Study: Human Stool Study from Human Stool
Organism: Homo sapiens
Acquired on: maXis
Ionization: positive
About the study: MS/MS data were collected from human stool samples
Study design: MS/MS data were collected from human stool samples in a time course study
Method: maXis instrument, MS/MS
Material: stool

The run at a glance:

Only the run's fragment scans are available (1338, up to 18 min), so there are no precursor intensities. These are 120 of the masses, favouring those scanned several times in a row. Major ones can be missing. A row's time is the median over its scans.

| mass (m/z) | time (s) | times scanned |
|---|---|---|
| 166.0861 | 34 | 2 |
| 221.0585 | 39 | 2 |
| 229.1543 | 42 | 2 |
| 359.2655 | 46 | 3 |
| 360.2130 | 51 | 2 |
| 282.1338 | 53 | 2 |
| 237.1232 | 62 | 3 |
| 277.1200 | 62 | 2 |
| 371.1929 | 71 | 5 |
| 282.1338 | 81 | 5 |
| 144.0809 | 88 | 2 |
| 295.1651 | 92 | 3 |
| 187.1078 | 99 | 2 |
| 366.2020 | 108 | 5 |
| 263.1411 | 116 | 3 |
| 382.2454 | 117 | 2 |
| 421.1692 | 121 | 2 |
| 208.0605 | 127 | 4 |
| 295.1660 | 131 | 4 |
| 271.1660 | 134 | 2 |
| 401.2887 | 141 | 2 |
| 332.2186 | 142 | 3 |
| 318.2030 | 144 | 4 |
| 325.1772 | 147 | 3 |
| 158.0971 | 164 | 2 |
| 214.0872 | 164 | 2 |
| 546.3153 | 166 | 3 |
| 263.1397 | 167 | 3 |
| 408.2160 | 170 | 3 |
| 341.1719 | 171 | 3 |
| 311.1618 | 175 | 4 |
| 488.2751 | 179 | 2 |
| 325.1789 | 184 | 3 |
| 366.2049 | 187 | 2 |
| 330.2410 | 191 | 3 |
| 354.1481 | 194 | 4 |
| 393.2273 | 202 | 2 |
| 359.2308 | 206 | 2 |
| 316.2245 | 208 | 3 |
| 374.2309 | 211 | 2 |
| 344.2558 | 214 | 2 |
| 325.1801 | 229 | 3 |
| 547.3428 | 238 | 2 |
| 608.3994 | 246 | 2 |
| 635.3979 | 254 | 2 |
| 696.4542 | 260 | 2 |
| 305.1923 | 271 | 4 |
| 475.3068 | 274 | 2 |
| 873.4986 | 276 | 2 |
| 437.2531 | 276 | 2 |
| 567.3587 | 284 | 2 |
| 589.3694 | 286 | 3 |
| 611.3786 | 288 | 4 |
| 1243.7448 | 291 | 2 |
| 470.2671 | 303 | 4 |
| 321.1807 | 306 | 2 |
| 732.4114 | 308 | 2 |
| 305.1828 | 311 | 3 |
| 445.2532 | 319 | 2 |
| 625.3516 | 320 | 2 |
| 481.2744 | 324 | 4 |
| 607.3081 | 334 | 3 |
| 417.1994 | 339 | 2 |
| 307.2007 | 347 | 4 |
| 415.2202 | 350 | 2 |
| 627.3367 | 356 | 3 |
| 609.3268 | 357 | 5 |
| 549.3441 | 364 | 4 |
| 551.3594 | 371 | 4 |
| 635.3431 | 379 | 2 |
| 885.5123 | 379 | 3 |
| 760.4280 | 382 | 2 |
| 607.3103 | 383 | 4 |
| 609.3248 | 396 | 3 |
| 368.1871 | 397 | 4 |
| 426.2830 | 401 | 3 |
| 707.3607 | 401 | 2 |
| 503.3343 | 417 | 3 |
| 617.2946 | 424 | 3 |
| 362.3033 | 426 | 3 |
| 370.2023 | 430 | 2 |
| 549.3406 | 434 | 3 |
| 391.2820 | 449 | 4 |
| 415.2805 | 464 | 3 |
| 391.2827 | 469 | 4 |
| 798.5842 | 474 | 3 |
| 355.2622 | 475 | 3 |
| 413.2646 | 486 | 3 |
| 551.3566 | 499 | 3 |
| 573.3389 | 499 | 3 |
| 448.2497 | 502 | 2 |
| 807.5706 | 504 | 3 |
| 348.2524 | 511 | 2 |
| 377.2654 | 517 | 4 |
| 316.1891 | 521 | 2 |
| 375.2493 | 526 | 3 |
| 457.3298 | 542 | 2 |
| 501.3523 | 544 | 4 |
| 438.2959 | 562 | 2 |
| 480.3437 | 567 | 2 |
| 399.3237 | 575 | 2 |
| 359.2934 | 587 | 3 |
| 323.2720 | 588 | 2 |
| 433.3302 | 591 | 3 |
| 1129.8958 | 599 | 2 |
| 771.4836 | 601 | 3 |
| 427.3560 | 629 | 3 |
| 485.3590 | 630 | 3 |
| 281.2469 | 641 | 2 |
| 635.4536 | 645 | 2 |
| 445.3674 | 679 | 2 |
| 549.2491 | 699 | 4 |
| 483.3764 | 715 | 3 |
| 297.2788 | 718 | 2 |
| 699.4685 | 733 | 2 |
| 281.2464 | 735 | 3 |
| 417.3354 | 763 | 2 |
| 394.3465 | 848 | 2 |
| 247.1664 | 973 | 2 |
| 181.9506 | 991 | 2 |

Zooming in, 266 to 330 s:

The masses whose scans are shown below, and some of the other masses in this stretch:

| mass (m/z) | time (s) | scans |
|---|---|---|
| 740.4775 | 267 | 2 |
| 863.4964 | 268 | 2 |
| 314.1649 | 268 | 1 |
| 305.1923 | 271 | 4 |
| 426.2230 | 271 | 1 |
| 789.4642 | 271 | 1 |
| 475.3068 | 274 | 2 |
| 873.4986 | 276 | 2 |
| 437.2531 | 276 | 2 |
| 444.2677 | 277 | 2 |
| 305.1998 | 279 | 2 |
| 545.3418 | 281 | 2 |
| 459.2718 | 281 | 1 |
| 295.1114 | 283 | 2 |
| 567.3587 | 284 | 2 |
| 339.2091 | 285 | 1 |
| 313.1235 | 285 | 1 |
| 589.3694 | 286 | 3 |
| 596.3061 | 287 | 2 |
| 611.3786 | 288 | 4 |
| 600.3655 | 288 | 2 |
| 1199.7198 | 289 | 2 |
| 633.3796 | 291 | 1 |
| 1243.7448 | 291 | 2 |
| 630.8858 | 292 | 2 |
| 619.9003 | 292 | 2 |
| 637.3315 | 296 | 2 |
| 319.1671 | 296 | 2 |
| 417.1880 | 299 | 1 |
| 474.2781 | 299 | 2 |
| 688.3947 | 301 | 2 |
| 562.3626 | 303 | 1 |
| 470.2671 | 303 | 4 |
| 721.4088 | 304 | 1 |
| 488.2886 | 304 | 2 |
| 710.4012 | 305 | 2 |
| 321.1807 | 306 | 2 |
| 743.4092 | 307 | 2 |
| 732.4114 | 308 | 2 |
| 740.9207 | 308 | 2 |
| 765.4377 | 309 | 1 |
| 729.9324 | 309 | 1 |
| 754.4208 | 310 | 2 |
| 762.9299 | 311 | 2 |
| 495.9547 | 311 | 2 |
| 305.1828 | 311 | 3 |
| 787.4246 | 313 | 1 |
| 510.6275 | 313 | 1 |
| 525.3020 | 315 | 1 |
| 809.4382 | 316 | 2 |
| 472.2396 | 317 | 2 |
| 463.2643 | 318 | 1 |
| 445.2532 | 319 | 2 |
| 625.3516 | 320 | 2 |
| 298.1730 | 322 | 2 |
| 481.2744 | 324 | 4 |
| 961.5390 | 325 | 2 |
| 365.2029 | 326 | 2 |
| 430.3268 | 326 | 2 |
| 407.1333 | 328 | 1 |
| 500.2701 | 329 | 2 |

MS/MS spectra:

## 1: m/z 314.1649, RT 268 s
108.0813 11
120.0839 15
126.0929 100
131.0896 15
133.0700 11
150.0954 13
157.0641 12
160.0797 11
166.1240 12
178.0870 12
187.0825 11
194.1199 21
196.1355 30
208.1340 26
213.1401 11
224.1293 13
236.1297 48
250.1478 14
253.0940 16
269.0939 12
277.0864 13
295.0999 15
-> Precursor loses CH2O2 + H2O to 250.1478. Small ions: 108.0813 C7H10N+.

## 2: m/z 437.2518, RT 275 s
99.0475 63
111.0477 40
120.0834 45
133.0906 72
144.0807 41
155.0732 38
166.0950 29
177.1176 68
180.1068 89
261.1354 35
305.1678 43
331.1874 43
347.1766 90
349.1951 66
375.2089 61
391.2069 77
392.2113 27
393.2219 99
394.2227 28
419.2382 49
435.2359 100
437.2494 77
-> Precursor loses H2O to 419.2382, C2H6O to 391.2069. Small ions: 144.0807 C10H10N+.

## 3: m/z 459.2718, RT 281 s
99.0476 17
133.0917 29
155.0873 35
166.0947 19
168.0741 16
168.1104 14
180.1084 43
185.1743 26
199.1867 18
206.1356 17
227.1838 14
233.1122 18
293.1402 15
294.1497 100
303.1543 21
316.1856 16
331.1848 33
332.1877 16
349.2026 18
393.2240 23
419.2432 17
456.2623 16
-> No confident match or formula.

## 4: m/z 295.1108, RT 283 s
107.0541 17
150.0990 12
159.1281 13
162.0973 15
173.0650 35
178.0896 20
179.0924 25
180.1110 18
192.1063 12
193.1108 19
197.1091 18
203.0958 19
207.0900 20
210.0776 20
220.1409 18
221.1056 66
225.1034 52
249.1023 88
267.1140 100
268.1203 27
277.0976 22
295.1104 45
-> Precursor loses CO to 267.1140. Formula candidates: C14H19N2O3S+, score 0.41.

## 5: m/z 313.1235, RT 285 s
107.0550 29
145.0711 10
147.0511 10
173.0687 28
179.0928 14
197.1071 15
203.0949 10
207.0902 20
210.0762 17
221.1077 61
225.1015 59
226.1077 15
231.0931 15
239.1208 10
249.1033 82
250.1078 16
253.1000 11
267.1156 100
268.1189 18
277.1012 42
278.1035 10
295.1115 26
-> Precursor loses H2O to 295.1115, 2 H2O to 277.1012.

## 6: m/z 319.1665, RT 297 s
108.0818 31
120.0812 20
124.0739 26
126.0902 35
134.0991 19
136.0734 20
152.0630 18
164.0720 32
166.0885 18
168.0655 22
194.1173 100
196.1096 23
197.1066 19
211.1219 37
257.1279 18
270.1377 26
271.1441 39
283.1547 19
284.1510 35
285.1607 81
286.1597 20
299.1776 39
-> Best ion formula, uncertain: C17H23N2O4+. A better scan would help confirm this.

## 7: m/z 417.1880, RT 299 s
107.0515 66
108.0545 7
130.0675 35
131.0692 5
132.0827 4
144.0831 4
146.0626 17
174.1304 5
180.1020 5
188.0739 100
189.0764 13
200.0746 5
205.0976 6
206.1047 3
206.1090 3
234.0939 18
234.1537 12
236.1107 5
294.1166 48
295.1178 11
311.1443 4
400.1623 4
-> No confident match or formula.

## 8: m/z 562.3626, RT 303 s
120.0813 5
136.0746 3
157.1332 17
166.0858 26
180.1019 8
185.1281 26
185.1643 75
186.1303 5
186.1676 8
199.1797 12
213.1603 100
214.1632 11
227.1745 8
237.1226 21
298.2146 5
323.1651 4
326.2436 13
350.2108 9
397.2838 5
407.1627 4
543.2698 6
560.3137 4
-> Ion C29H48N5O6+, likely [M+H]+ of C29H47N5O6; structure open. Class: Polypeptides.

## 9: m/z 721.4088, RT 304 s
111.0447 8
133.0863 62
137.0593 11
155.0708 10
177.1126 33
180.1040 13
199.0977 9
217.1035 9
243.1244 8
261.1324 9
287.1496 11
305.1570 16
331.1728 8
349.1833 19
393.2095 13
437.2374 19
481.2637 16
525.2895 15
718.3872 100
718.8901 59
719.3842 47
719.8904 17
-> Small ions: 111.0447 C6H7O2+.

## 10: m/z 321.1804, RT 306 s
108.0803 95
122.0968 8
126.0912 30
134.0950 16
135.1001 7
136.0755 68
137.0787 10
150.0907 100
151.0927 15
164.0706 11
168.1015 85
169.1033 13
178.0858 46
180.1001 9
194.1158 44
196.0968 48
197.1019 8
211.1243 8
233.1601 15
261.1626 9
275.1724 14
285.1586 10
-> Precursor loses 2 H2O to 285.1586. Ion C17H25N2O4+, likely [M+H]+ of C17H24N2O4; structure open.

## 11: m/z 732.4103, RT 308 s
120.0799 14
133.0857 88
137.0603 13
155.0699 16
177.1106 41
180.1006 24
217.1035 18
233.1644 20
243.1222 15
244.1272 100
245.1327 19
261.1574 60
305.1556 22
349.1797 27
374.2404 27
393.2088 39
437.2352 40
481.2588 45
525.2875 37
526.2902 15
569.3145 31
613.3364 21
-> Small ions: 120.0799 C8H10N+.

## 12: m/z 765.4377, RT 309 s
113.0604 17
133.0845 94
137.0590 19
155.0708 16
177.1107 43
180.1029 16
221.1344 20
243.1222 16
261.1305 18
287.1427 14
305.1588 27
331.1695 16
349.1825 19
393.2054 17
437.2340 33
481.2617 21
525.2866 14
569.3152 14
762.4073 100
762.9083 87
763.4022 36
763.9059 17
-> Small ions: 113.0604 C6H9O2+.

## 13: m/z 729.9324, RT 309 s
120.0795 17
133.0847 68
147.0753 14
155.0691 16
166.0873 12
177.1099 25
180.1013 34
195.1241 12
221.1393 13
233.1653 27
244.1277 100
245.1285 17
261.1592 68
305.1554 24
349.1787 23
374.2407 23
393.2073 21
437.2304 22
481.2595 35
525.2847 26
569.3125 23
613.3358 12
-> Unassigned.

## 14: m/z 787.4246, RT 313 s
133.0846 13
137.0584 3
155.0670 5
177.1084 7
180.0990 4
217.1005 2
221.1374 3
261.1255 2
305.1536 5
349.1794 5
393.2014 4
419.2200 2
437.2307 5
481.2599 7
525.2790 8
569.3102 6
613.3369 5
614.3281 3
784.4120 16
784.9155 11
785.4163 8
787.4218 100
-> Unknown.

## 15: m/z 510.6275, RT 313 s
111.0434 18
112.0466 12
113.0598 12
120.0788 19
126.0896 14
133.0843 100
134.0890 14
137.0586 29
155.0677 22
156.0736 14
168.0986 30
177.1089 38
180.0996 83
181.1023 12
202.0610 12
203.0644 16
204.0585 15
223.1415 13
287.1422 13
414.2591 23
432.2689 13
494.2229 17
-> Small ions: 113.0598 C6H9O2+.

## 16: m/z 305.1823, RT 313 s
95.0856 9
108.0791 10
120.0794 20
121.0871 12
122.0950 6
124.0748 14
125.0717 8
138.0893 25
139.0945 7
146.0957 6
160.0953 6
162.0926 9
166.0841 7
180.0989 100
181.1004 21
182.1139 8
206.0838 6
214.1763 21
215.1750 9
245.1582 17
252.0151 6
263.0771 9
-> Small ions: 95.0856 C7H11+.

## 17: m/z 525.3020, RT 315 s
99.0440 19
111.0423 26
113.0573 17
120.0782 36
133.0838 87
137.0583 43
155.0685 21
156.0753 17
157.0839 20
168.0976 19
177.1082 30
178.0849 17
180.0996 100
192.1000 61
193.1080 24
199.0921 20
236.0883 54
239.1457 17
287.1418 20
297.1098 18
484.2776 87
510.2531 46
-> Best ion formula, uncertain: C24H41N6O7+. This spectrum alone may not be enough to confirm it.

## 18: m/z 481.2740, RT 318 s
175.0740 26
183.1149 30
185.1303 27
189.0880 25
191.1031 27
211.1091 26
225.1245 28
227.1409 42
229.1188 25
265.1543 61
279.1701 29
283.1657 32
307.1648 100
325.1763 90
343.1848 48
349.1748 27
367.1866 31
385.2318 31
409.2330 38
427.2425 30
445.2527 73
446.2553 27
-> Precursor loses 2 H2O to 445.2527, 3 H2O to 427.2425. Best ion formula, uncertain: C26H41O8+. A better scan would help confirm this. Some main peaks are unassigned, so the spectrum may be mixed.

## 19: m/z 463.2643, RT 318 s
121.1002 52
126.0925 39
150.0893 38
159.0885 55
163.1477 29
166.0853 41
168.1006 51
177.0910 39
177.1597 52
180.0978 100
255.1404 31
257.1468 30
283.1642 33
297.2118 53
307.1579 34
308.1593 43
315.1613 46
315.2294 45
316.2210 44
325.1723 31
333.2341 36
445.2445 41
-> Small ions: 163.1477 C12H19+, 121.1002 C9H13+.

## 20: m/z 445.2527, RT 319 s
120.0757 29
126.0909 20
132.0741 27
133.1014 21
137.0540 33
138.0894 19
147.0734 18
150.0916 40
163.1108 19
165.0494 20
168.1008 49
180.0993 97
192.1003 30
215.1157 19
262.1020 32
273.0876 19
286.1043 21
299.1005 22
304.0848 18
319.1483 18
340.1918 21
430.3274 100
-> Small ions: 150.0916 C9H12NO+, 133.1014 C10H13+.

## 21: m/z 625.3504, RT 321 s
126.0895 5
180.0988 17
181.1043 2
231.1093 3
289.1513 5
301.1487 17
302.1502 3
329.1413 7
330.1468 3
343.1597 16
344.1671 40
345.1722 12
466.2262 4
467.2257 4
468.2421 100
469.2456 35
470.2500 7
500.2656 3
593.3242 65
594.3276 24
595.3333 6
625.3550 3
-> Precursor loses CH4O to 593.3242. Ion C34H49N4O7+, likely [M+H]+ of C34H48N4O7; structure open.

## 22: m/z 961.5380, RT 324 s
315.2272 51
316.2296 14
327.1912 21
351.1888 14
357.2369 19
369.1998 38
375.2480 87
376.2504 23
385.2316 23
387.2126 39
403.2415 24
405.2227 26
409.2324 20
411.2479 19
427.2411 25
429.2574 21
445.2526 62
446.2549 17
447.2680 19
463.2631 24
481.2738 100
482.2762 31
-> Best ion formula, uncertain: C52H81O16+.

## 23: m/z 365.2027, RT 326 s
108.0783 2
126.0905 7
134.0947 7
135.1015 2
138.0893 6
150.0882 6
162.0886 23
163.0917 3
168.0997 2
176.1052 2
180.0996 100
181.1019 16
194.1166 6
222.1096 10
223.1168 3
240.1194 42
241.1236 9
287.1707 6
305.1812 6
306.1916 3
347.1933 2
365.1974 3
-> Best ion formula, uncertain: C19H29N2O5+. A better scan would help confirm this.

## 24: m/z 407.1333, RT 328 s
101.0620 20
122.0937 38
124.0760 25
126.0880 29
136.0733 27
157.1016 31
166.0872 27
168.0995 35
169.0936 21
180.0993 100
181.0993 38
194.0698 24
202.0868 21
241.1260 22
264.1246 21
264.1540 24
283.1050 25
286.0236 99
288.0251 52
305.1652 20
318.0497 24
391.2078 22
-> Tentatively Amlodipine metabolite M9, CCOC(=O)c1c(COCCN)nc(C)c(C(=O)OC)c1-c1ccccc1Cl or a related isomer (C20H23ClN2O5, [M+H]+). A better scan would help confirm this.
Chance of each structure for C20H23ClN2O5 [M+H]+: Amlodipine metabolite M9, CCOC(=O)c1c(COCCN)nc(C)c(C(=O)OC)c1-c1ccccc1Cl, p=0.42; CCOC(=O)c1c(C)nc(COCCN)c(C(=O)OC)c1-c1ccccc1Cl, p=0.04; something else, p=0.54

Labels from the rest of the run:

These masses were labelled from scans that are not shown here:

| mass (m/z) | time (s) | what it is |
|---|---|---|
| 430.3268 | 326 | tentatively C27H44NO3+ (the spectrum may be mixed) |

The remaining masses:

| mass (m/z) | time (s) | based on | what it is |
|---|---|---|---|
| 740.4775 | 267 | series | likely a PEG-type polymer or detergent, one of a series 44.026 Da apart in neutral mass |
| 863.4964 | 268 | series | likely a PEG-type polymer or detergent, one of a series 44.026 Da apart in neutral mass |
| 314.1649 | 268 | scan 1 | not assigned |
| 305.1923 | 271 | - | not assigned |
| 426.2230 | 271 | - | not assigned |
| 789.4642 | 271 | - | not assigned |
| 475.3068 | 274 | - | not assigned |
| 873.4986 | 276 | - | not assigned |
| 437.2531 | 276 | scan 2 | not assigned |
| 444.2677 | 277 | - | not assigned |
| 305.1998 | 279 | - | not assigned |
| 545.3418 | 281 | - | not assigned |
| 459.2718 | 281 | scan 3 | not assigned |
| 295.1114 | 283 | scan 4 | not assigned |
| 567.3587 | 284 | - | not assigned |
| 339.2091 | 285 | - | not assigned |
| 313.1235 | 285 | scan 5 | not assigned |
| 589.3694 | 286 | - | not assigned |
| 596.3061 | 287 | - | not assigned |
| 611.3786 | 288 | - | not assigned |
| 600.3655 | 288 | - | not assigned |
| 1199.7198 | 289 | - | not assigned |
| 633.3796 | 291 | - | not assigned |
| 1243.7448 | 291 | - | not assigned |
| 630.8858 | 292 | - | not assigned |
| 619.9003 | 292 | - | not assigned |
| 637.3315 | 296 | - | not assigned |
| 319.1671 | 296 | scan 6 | tentatively C17H23N2O4+ |
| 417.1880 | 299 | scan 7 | not assigned |
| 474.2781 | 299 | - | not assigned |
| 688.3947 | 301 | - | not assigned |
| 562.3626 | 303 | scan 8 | probably C29H47N5O6 [M+H]+ |
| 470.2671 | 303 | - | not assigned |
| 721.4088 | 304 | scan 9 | not assigned |
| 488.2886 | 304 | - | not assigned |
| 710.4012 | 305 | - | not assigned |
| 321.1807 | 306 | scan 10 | probably C17H24N2O4 [M+H]+ |
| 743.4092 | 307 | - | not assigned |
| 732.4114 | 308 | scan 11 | not assigned |
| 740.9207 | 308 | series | likely a PEG-type polymer or detergent, one of a series 44.026 Da apart in neutral mass |
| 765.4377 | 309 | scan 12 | not assigned |
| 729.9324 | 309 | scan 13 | not assigned |
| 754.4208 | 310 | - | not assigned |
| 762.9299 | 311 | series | likely a PEG-type polymer or detergent, one of a series 44.026 Da apart in neutral mass |
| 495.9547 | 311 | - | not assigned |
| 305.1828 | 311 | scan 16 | not assigned |
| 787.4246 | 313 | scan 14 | not assigned |
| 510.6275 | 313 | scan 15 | not assigned |
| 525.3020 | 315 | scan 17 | tentatively C24H41N6O7+ |
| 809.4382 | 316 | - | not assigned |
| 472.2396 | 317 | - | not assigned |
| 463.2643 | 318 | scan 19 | not assigned |
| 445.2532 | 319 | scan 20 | not assigned |
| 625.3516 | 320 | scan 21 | probably C34H48N4O7 [M+H]+ |
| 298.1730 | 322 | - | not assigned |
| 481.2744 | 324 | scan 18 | tentatively C26H41O8+ (the spectrum may be mixed) |
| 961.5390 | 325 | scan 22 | tentatively C52H81O16+ |
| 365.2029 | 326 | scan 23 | tentatively C19H29N2O5+ |
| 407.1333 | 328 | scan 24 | tentatively Amlodipine metabolite M9 or an isomer, C20H23ClN2O5 [M+H]+ |
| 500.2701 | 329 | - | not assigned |